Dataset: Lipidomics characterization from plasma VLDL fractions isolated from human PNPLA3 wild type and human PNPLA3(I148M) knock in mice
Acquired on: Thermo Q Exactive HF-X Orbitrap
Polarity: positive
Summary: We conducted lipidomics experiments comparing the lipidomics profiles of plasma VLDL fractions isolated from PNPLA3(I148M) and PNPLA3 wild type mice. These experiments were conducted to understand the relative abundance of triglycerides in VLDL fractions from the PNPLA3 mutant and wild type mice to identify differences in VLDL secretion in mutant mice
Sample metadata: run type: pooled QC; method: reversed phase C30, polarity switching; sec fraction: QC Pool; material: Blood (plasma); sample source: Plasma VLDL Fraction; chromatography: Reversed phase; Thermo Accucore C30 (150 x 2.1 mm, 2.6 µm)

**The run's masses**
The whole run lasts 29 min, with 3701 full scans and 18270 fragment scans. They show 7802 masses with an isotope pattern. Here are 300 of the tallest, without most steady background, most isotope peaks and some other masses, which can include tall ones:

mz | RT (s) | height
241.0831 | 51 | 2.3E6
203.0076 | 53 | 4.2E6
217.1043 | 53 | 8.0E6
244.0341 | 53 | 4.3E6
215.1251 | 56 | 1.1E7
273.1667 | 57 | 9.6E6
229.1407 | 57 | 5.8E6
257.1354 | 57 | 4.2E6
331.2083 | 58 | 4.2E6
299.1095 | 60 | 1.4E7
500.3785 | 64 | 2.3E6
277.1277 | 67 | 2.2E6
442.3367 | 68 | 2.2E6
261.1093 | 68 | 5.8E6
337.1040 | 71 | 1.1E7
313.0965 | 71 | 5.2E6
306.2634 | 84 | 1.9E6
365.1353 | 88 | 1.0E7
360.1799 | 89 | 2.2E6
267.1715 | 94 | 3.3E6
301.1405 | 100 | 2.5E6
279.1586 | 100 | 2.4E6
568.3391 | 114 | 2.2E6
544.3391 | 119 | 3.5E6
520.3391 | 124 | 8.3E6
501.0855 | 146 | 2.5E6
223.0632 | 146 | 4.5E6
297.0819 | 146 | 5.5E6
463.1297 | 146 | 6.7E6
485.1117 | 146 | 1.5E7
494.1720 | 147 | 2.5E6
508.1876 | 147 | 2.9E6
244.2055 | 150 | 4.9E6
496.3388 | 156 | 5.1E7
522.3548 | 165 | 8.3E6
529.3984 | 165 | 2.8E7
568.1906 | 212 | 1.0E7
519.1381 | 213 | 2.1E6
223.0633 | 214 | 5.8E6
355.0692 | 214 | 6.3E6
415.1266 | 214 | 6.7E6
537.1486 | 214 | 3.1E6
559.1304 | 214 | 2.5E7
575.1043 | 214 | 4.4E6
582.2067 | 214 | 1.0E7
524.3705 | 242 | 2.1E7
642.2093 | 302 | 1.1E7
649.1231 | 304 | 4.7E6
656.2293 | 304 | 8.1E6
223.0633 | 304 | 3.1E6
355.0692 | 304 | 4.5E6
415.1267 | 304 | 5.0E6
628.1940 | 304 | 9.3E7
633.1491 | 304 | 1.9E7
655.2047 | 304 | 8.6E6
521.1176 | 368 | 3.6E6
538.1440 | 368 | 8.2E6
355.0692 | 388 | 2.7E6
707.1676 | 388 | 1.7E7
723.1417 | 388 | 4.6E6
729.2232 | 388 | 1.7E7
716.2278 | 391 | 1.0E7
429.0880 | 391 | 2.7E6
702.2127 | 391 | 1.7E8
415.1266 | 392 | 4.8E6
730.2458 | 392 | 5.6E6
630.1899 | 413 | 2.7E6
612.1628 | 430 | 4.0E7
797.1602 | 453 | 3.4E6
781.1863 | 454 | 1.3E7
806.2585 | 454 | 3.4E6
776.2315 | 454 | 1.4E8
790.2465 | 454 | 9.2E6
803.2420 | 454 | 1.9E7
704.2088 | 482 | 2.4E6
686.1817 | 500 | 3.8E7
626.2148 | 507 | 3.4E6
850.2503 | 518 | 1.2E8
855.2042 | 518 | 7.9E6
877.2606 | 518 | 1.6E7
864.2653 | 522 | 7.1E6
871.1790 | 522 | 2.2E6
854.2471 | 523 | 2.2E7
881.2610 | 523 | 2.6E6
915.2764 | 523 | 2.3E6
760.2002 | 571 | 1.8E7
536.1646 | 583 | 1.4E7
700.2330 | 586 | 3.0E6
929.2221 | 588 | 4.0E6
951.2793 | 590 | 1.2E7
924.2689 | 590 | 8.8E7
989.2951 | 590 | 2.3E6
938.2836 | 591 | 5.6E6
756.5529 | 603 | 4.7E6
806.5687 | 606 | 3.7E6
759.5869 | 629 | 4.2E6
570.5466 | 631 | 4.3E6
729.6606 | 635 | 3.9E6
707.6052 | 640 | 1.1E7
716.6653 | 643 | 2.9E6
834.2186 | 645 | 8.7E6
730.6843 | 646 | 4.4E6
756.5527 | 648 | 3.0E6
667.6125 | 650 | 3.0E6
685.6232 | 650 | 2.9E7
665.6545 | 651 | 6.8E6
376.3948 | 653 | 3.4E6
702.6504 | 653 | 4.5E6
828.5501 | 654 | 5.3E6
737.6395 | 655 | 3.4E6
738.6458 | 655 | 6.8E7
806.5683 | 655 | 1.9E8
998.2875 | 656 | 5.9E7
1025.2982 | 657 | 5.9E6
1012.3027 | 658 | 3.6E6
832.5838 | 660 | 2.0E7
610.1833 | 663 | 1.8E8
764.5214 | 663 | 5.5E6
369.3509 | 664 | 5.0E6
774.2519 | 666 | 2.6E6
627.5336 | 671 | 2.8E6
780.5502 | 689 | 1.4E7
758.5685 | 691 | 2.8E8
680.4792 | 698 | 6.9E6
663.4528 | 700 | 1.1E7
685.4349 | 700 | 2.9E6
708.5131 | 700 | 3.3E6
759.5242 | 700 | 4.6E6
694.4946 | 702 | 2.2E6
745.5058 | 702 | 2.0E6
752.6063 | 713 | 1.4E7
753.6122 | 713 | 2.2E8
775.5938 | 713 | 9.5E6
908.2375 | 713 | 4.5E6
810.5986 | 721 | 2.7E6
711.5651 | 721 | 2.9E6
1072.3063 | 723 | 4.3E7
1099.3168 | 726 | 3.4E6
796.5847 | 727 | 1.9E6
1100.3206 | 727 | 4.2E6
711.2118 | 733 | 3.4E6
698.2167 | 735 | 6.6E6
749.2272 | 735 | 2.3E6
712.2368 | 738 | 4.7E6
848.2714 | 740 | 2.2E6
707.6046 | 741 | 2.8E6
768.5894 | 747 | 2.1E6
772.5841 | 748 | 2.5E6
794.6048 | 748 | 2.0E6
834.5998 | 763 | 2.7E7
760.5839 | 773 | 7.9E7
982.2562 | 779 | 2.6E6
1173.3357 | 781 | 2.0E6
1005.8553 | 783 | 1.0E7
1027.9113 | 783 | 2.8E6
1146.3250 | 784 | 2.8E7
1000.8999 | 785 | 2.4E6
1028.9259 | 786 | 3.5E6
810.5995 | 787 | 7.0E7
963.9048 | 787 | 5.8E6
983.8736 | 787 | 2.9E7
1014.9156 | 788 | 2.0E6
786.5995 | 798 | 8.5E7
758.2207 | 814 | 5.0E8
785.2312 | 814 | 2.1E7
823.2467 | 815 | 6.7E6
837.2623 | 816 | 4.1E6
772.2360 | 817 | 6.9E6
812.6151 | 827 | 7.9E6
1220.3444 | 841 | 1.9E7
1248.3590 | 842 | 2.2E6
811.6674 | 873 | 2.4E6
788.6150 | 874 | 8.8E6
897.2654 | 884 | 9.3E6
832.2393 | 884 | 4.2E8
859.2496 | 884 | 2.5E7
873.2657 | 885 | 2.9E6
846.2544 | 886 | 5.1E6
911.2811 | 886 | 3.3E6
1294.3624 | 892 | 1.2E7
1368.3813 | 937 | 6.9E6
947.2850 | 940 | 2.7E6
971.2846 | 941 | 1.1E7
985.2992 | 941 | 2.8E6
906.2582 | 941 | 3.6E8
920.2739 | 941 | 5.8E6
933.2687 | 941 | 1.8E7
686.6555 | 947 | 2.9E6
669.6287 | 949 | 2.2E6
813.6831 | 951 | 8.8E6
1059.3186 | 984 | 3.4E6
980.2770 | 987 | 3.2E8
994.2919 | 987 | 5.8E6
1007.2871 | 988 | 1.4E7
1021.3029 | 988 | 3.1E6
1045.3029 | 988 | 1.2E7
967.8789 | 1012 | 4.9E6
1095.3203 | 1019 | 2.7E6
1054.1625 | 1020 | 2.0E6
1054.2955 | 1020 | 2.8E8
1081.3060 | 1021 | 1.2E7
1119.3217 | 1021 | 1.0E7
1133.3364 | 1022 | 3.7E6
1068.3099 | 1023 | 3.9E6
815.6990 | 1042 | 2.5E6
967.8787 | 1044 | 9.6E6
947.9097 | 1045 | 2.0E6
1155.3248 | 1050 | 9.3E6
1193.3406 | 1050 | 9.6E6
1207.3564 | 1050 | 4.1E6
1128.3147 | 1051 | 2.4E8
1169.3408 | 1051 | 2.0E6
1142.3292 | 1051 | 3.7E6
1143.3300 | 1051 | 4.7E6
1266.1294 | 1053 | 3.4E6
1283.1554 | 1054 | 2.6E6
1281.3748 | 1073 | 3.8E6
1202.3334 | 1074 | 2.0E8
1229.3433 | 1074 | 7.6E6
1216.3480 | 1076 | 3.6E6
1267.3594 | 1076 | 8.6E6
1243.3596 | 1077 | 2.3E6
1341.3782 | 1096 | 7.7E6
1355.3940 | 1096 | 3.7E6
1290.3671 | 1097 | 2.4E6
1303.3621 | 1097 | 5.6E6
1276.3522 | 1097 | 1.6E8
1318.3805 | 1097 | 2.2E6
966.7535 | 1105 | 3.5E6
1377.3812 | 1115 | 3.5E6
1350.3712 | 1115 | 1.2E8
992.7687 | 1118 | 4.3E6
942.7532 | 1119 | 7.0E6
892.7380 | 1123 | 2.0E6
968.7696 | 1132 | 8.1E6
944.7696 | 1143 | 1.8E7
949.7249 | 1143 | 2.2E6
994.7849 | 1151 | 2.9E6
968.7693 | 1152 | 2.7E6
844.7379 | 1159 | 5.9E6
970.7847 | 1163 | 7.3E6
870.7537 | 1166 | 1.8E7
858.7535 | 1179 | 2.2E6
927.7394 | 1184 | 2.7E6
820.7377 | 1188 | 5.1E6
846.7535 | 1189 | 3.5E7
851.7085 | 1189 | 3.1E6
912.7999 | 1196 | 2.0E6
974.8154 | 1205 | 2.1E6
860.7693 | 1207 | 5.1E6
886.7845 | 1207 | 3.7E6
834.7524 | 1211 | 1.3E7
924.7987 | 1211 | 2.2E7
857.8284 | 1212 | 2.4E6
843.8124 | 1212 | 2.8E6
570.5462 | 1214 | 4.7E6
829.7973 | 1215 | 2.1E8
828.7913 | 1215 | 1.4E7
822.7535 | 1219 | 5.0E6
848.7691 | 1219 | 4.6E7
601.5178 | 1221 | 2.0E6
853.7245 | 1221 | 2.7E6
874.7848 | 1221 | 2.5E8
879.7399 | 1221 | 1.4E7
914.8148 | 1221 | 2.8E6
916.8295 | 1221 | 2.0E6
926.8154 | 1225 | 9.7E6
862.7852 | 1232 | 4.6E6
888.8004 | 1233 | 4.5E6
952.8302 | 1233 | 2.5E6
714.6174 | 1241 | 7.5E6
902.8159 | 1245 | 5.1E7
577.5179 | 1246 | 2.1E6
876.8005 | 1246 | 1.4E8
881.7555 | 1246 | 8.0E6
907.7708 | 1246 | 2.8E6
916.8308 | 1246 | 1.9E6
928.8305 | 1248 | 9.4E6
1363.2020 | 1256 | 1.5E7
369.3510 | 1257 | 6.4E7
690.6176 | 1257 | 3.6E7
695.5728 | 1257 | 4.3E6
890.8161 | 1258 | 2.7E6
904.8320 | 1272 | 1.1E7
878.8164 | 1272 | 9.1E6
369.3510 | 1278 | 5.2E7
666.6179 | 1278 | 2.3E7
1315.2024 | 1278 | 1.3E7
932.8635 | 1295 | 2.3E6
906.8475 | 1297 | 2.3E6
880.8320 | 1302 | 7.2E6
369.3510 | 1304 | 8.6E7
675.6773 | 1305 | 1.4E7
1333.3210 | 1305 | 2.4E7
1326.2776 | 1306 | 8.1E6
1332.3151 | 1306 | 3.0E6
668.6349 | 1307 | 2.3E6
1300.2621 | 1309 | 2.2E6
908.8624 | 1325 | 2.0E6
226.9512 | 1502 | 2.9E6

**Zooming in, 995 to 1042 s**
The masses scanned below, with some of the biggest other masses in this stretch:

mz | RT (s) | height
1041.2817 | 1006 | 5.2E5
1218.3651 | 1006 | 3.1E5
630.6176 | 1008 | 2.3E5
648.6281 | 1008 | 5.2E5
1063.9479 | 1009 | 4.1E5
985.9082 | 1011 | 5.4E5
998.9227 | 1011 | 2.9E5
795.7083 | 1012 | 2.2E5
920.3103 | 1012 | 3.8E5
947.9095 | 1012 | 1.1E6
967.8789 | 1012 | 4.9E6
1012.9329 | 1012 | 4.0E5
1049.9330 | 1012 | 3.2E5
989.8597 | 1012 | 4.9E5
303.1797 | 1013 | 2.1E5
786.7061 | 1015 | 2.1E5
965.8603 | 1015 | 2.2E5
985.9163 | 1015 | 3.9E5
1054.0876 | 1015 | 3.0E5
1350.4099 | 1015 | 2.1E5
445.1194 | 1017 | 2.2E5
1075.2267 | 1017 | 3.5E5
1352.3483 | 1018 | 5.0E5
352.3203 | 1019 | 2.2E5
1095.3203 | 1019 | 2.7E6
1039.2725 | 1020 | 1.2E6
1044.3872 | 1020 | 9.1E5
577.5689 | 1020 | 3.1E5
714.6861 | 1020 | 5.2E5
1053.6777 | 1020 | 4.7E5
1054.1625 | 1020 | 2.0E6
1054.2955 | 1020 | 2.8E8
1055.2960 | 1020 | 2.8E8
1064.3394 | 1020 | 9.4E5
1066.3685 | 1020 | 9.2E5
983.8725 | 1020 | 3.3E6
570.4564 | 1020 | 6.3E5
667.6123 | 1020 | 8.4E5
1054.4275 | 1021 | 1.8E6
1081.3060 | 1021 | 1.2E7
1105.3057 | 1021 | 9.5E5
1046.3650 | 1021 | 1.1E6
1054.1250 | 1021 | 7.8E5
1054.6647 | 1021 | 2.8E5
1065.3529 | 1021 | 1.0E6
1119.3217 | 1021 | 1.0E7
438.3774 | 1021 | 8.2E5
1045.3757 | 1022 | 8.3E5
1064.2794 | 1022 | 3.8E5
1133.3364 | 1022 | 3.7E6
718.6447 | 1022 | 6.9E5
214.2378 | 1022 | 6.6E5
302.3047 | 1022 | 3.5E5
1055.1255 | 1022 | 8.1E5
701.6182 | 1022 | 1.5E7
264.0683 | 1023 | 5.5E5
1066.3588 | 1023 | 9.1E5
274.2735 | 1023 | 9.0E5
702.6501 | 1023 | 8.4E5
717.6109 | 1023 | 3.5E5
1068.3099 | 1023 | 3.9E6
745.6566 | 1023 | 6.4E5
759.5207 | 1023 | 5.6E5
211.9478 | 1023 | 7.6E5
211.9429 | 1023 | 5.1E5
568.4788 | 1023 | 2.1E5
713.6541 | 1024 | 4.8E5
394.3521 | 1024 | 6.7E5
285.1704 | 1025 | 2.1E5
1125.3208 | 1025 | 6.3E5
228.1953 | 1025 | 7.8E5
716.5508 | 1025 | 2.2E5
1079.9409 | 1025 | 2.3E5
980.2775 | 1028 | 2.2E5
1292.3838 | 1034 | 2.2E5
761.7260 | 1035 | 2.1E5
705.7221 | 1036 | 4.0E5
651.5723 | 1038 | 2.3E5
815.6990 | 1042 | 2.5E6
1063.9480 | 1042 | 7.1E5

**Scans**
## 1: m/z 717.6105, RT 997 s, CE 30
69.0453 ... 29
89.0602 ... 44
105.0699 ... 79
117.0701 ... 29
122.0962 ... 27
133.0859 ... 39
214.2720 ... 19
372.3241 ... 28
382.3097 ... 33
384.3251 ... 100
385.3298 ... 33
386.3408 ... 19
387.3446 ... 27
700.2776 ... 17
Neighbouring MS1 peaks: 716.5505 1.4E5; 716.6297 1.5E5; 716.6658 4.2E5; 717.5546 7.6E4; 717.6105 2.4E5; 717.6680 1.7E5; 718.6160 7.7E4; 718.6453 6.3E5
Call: Low-mass fragments fit 133.0859 C6H13O3+, 122.0962 C8H12N+, 117.0701 C9H9+, 105.0699 C8H9+, 89.0602 C4H9O2+, 69.0453 C3H5N2+. Often a marker: 133.0859 (polyethylene glycol unit), 89.0602 (polyethylene glycol unit); isomers are possible. The spectrum may be mixed.

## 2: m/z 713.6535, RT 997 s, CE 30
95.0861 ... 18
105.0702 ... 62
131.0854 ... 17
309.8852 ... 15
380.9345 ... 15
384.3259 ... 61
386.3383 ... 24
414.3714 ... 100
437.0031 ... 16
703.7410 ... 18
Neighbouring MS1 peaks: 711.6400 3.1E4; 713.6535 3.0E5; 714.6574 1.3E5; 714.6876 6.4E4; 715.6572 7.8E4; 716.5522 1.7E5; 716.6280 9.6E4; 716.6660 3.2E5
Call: Low-mass fragments fit 131.0854 C10H11+, 105.0702 C8H9+, 95.0861 C7H11+.

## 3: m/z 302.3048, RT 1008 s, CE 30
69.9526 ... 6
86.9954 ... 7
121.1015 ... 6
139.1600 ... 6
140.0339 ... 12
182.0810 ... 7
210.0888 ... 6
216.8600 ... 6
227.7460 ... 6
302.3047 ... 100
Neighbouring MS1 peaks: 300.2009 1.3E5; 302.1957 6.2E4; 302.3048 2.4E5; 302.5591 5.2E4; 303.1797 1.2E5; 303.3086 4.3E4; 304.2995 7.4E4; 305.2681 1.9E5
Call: Best ion formula, uncertain: C18H40NO2+.

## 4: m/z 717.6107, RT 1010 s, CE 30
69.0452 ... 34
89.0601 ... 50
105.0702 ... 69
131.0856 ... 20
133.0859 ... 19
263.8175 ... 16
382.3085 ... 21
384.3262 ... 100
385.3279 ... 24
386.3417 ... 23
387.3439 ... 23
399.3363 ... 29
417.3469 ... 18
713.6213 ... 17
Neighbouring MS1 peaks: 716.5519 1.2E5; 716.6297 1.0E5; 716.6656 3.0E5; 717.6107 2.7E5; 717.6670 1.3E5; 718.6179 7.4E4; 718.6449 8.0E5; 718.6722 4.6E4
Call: Low-mass fragments fit 133.0859 C6H13O3+, 131.0856 C10H11+, 105.0702 C8H9+, 89.0601 C4H9O2+, 69.0452 C3H5N2+. Often a marker: 133.0859 (polyethylene glycol unit), 89.0601 (polyethylene glycol unit); isomers are possible.

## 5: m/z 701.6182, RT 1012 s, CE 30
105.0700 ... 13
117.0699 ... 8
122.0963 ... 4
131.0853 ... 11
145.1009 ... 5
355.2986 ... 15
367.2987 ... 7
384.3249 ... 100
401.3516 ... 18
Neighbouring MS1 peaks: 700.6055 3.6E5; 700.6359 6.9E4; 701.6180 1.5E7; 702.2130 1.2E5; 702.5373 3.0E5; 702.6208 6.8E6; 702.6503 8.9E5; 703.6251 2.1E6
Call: Best ion formula, uncertain: C44H81N2O4+. Class: Fatty Acyls.
Structure candidates for C44H80N2O4 [M+H]+, most likely first:
  CCCCCCC(O)CCCCCCCCCCC(=O)NCc1cccc(CNC(=O)CCCCCCCCCCC(O)CCCCCC)c1: 0.51
  other: 0.49
Peaks:
  105.0700 C8H9+
  117.0699 C9H9+
  122.0963 C8H12N+
  131.0853 C10H11+
  145.1009 C11H13+

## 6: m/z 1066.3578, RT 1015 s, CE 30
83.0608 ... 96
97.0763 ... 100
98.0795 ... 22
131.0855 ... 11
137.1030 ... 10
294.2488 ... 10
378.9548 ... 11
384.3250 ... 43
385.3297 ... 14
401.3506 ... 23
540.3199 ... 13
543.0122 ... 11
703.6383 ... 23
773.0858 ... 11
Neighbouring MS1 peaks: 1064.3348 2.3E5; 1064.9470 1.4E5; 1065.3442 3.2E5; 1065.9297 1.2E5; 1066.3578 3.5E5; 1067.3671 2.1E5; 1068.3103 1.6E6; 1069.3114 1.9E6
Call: Low-mass fragments fit 131.0855 C10H11+, 97.0763 C5H9N2+, 83.0608 C4H7N2+.

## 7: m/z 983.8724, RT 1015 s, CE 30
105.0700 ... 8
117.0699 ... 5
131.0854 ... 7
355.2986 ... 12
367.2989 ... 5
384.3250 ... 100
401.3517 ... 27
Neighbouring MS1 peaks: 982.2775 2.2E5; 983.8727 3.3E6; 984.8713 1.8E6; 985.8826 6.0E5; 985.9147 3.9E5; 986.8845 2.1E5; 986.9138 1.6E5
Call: Low-mass fragments fit 131.0854 C10H11+, 105.0700 C8H9+.

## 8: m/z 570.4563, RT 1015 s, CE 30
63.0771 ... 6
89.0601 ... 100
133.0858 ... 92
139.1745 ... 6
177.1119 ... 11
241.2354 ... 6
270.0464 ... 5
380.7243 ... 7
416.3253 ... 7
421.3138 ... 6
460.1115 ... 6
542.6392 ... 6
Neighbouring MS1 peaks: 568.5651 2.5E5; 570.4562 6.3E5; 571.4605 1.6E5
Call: Likely formula C29H60O9 ([M+NH4]+, ion C29H64NO9+). Class: Organooxygen compounds.
Structure candidates for C29H60O9 [M+NH4]+, most likely first:
  CCCCCCCCCCCC(C)OCCOCCOCCOCCOCCOCCOCCOCCO: 0.26
  CCCCCCCCCCCCCOCCOCCOCCOCCOCCOCCOCCOCCO: 0.14
  CCCCCCCCCCC(CC)OCCOCCOCCOCCOCCOCCOCCOCCO (in silico): 0.04
  CCCCCCC(CCCCCC)OCCOCCOCCOCCOCCOCCOCCOCCO (in silico): 0.03
  other: 0.53
Peaks:
  89.0601 C4H9O2+
  133.0858 C6H13O3+
  177.1119 C8H17O4+

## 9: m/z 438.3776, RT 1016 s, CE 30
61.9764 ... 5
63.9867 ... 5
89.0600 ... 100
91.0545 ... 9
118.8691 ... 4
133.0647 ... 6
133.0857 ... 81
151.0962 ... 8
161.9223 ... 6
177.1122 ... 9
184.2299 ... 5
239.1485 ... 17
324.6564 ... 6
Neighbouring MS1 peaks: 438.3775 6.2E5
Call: Likely formula C23H48O6 ([M+NH4]+, ion C23H52NO6+). Class: Organooxygen compounds.
Structure candidates for C23H48O6 [M+NH4]+, most likely first:
  2-[2-[2-[2-(2-tridecoxyethoxy)ethoxy]ethoxy]ethoxy]ethanol, CCCCCCCCCCCCCOCCOCCOCCOCCOCCO: 0.13
  CCCCCCCCCCCC(C)OCCOCCOCCOCCOCCO (in silico): 0.08
  CCCCCCCC(CCCCC)OCCOCCOCCOCCOCCO: 0.03
  other: 0.76
Peaks:
  91.0545 C7H7+
  133.0647 C9H9O+
  151.0962 C6H15O4+
  239.1485 C10H23O6+

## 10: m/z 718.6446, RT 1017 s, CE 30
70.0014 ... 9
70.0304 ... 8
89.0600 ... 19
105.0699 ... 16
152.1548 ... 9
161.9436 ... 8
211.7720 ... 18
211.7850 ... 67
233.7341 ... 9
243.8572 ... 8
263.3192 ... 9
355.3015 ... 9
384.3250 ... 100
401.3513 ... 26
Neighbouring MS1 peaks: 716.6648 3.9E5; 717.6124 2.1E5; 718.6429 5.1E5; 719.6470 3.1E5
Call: Low-mass fragments fit 105.0699 C8H9+, 89.0600 C4H9O2+. Often a marker: 89.0600 (polyethylene glycol unit); isomers are possible.

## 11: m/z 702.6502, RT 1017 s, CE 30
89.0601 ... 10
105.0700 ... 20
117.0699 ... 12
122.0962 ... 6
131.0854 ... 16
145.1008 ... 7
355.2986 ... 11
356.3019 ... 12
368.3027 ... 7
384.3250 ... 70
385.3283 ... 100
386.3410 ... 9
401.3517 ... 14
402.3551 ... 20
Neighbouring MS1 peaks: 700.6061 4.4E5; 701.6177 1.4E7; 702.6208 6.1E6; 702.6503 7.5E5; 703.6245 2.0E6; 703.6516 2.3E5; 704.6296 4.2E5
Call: Low-mass fragments fit 131.0854 C10H11+, 122.0962 C8H12N+, 117.0699 C9H9+, 105.0700 C8H9+, 89.0601 C4H9O2+. The spectrum may be mixed.

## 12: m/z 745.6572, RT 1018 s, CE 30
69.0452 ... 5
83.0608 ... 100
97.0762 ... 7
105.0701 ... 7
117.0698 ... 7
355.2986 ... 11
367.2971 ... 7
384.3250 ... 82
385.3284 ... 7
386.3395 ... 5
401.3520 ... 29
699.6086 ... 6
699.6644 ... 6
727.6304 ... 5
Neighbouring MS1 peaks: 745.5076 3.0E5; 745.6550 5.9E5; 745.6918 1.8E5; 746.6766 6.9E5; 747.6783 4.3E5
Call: Low-mass fragments fit 117.0698 C9H9+, 105.0701 C8H9+, 97.0762 C5H9N2+, 83.0608 C4H7N2+. Formula candidates: C43H90N2O5P+, score 0.19.

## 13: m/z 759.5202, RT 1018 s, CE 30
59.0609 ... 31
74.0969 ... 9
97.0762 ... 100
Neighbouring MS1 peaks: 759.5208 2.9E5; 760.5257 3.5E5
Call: Low-mass fragments fit 97.0762 C5H9N2+, 74.0969 C4H12N+, 59.0609 C2H7N2+.

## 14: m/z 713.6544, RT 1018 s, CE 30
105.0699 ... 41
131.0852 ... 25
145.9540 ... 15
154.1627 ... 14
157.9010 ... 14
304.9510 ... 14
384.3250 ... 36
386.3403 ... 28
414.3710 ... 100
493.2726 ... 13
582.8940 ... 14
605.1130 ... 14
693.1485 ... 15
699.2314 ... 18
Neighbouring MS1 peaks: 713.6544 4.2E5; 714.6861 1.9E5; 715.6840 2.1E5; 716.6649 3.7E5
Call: Low-mass fragments fit 131.0852 C10H11+, 105.0699 C8H9+.

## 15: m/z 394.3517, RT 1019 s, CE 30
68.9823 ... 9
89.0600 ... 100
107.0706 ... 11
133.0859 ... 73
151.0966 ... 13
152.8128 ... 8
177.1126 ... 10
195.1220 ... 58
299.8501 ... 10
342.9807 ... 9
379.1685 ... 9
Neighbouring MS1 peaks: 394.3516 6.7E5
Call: Likely formula C21H44O5 ([M+NH4]+, ion C21H48NO5+). Class: Organooxygen compounds.
Structure candidates for C21H44O5 [M+NH4]+, most likely first:
  2-[2-[2-(2-tridecoxyethoxy)ethoxy]ethoxy]ethanol, CCCCCCCCCCCCCOCCOCCOCCOCCO: 0.09
  2-[2-[2-(2-tridecan-7-yloxyethoxy)ethoxy]ethoxy]ethanol, CCCCCCC(CCCCCC)OCCOCCOCCOCCO: 0.06
  CCCCCCCCCCCC(C)OCCOCCOCCOCCO (in silico): 0.04
  other: 0.81
Peaks:
  107.0706 C4H11O3+
  151.0966 C6H15O4+
  195.1220 C8H19O5+

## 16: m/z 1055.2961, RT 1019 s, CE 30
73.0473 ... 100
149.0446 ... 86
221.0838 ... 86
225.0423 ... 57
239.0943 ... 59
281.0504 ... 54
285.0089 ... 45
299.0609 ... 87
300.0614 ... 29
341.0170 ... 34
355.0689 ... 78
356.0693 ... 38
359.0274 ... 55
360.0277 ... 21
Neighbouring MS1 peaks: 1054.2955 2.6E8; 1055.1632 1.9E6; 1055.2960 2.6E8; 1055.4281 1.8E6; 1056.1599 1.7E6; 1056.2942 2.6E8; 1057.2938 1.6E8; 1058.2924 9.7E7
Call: Low-mass fragments fit 149.0446 C5H9O5+.

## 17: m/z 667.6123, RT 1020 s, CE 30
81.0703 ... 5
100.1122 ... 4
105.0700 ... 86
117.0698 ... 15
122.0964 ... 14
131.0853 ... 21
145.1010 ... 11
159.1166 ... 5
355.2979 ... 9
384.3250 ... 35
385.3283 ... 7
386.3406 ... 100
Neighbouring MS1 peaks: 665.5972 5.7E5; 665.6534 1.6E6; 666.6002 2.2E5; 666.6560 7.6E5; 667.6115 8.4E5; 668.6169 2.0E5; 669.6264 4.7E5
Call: Low-mass fragments fit 145.1010 C11H13+, 131.0853 C10H11+, 122.0964 C8H12N+, 117.0698 C9H9+, 105.0700 C8H9+.

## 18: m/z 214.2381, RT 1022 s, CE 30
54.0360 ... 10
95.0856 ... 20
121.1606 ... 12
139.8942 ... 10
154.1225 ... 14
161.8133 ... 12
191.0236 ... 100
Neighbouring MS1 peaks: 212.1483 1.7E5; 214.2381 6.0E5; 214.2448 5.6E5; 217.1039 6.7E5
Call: Unassigned.

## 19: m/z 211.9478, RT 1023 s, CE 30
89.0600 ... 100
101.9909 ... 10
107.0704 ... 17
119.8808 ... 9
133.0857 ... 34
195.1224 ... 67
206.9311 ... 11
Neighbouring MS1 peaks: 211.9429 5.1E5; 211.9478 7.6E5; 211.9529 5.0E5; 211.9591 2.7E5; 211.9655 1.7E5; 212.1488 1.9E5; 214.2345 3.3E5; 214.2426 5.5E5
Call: Unknown. The spectrum may be mixed.

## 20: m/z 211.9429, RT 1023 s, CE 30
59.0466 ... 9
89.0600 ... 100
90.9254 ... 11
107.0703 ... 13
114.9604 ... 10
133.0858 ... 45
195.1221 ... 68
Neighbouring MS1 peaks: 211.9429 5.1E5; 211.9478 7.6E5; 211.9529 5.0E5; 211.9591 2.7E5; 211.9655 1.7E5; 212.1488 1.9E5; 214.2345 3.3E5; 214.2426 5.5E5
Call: Unknown. The spectrum may be mixed.

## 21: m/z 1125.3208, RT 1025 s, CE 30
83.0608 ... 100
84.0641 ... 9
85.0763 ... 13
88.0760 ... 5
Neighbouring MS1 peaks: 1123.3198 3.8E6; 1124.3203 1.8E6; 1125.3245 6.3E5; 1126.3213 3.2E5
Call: Low-mass fragments fit 88.0760 C4H10NO+, 85.0763 C4H9N2+, 83.0608 C4H7N2+.

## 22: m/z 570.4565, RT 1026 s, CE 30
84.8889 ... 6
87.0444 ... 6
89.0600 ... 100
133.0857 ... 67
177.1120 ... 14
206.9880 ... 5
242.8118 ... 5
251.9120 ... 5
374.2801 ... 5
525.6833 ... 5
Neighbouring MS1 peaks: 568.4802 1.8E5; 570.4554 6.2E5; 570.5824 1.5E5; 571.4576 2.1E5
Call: Likely formula C29H60O9 ([M+NH4]+, ion C29H64NO9+). Class: Organooxygen compounds.
Structure candidates for C29H60O9 [M+NH4]+, most likely first:
  CCCCCCCCCCCC(C)OCCOCCOCCOCCOCCOCCOCCOCCO: 0.26
  CCCCCCCCCCCCCOCCOCCOCCOCCOCCOCCOCCOCCO: 0.14
  CCCCCCCCCCC(CC)OCCOCCOCCOCCOCCOCCOCCOCCO (in silico): 0.04
  CCCCCCC(CCCCCC)OCCOCCOCCOCCOCCOCCOCCOCCO (in silico): 0.03
  other: 0.53
Peaks:
  87.0444 C4H7O2+
  89.0600 C4H9O2+
  133.0857 C6H13O3+
  177.1120 C8H17O4+

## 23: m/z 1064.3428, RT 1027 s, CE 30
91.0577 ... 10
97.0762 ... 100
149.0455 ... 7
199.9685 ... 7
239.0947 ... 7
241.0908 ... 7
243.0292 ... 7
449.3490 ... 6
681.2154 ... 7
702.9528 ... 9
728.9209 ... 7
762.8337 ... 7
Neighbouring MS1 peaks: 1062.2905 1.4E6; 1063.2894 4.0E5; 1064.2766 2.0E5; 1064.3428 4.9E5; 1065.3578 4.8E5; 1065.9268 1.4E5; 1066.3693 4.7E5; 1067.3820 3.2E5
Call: Low-mass fragments fit 149.0455 C6H5N4O+, 97.0762 C5H9N2+.

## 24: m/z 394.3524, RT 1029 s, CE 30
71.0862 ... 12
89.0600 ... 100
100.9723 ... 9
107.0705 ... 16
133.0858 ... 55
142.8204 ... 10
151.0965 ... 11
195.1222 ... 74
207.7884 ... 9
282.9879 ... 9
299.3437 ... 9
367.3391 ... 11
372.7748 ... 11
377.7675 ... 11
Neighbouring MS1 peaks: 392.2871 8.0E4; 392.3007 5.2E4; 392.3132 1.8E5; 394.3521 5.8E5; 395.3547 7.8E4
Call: Likely formula C21H44O5 ([M+NH4]+, ion C21H48NO5+). Class: Organooxygen compounds.
Structure candidates for C21H44O5 [M+NH4]+, most likely first:
  2-[2-[2-(2-tridecoxyethoxy)ethoxy]ethoxy]ethanol, CCCCCCCCCCCCCOCCOCCOCCOCCO: 0.09
  2-[2-[2-(2-tridecan-7-yloxyethoxy)ethoxy]ethoxy]ethanol, CCCCCCC(CCCCCC)OCCOCCOCCOCCO: 0.06
  CCCCCCCCCCCC(C)OCCOCCOCCOCCO (in silico): 0.04
  other: 0.81
Peaks:
  71.0862 C5H11+
  107.0705 C4H11O3+
  151.0965 C6H15O4+
  195.1222 C8H19O5+

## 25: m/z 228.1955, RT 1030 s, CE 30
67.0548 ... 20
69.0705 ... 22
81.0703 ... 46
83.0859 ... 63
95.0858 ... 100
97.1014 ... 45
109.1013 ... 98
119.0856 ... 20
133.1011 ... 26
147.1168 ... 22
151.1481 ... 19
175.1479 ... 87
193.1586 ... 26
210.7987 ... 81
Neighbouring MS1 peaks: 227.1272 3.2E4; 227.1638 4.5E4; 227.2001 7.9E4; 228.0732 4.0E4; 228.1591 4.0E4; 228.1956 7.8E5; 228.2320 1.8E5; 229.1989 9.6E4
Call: The ion is C13H26NO2+.
Peaks:
  67.0548 C5H7+
  69.0705 C5H9+
  81.0703 C6H9+
  83.0859 C6H11+
  95.0858 C7H11+
  97.1014 C7H13+
  109.1013 C8H13+
  119.0856 C9H11+
  133.1011 C10H13+
  147.1168 C11H15+
  151.1481 C11H19+ loss of C2H7NO2
  175.1479 C13H19+ loss of 2 H2O + NH3
  193.1586 C13H21O+ loss of H2O + NH3

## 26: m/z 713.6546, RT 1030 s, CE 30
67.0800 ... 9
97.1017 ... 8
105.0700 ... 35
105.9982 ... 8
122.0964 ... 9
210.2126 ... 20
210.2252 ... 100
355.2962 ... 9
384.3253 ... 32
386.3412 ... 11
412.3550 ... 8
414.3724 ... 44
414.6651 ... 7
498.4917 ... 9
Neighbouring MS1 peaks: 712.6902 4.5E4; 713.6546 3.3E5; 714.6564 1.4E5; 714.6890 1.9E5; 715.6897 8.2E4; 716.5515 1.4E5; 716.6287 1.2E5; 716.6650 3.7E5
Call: Low-mass fragments fit 122.0964 C8H12N+, 105.0700 C8H9+, 97.1017 C7H13+.

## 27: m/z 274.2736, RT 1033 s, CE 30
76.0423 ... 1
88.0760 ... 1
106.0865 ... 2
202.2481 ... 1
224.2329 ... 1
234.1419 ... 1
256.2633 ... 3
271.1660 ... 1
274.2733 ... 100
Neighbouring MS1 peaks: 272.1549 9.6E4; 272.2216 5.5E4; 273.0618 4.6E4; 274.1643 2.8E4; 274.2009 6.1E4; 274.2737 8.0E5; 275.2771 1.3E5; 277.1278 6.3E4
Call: The ion is C16H36NO2+.

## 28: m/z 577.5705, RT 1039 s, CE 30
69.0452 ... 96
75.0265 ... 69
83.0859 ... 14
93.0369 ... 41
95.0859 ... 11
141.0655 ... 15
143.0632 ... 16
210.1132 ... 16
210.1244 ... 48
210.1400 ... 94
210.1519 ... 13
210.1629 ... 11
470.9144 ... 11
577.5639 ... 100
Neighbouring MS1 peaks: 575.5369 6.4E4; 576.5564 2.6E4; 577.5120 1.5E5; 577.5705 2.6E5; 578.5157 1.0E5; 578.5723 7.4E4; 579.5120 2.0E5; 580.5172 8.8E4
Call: Low-mass fragments fit 141.0655 C6H9N2O2+, 95.0859 C7H11+, 83.0859 C6H11+, 69.0452 C3H5N2+.

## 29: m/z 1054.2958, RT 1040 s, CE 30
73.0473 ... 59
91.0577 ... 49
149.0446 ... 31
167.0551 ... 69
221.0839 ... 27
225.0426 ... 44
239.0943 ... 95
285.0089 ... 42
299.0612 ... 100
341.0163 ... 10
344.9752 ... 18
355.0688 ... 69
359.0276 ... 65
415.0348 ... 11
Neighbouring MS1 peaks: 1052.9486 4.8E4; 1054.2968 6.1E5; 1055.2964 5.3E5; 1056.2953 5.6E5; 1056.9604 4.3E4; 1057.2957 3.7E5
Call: Reads as siloxane background ion.

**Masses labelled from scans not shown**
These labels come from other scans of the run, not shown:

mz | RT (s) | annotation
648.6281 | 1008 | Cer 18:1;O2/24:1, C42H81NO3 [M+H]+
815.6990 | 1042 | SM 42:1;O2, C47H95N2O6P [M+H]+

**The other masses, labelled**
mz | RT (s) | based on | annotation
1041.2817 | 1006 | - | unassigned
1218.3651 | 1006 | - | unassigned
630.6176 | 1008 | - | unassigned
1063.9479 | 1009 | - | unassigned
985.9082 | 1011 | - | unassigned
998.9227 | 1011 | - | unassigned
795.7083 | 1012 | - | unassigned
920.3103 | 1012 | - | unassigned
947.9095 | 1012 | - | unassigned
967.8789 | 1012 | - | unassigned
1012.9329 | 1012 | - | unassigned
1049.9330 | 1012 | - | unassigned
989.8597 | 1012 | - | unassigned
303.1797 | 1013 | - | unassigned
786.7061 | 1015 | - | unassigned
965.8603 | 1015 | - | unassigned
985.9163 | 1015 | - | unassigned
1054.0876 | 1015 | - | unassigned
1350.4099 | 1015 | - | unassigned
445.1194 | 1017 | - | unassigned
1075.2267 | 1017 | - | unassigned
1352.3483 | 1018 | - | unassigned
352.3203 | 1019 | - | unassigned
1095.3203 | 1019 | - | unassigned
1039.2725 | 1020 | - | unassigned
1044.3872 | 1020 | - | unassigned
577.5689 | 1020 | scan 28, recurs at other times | unassigned (perhaps background, or a peak's tail)
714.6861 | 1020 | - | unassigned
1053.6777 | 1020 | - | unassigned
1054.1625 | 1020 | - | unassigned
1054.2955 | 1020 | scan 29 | probably a siloxane background ion
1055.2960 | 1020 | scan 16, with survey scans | probably an isotope peak of 1054.2955
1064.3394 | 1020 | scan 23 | unassigned
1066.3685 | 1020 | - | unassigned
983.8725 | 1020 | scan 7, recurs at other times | unassigned (perhaps background, or a peak's tail)
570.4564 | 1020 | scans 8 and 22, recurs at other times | probably C29H60O9 [M+NH4]+ (perhaps background, or a peak's tail)
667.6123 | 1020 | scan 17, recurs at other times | unassigned (perhaps background, or a peak's tail)
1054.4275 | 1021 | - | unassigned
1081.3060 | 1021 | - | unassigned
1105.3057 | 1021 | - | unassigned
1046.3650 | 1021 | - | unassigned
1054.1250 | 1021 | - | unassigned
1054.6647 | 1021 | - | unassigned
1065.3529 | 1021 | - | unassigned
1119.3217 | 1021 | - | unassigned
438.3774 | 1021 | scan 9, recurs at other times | probably C23H48O6 [M+NH4]+ (perhaps background, or a peak's tail)
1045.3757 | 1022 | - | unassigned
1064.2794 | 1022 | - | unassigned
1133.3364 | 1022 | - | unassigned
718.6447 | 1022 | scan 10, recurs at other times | unassigned (perhaps background, or a peak's tail)
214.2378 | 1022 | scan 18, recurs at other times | unassigned (perhaps background, or a peak's tail)
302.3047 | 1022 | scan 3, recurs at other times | tentatively C18H40NO2+ (perhaps background, or a peak's tail)
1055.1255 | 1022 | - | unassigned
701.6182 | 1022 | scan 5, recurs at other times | tentatively C44H81N2O4+ (perhaps background, or a peak's tail)
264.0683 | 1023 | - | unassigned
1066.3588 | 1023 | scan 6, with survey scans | probably an isotope peak of 1065.3529
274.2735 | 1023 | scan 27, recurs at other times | probably C16H36NO2+ (perhaps background, or a peak's tail)
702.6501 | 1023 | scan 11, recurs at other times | unassigned (perhaps background, or a peak's tail)
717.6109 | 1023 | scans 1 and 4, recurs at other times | unassigned (perhaps background, or a peak's tail)
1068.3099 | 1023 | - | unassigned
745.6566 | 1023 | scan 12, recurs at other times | unassigned (perhaps background, or a peak's tail)
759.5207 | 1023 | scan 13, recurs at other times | unassigned (perhaps background, or a peak's tail)
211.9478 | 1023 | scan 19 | unassigned
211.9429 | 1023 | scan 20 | unassigned
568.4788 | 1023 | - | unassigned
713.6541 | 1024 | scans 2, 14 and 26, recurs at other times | unassigned (perhaps background, or a peak's tail)
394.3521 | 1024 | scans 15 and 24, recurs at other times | probably C21H44O5 [M+NH4]+ (perhaps background, or a peak's tail)
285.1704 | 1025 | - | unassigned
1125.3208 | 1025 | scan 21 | unassigned
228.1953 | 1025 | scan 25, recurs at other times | C13H26NO2+ (perhaps background, or a peak's tail)
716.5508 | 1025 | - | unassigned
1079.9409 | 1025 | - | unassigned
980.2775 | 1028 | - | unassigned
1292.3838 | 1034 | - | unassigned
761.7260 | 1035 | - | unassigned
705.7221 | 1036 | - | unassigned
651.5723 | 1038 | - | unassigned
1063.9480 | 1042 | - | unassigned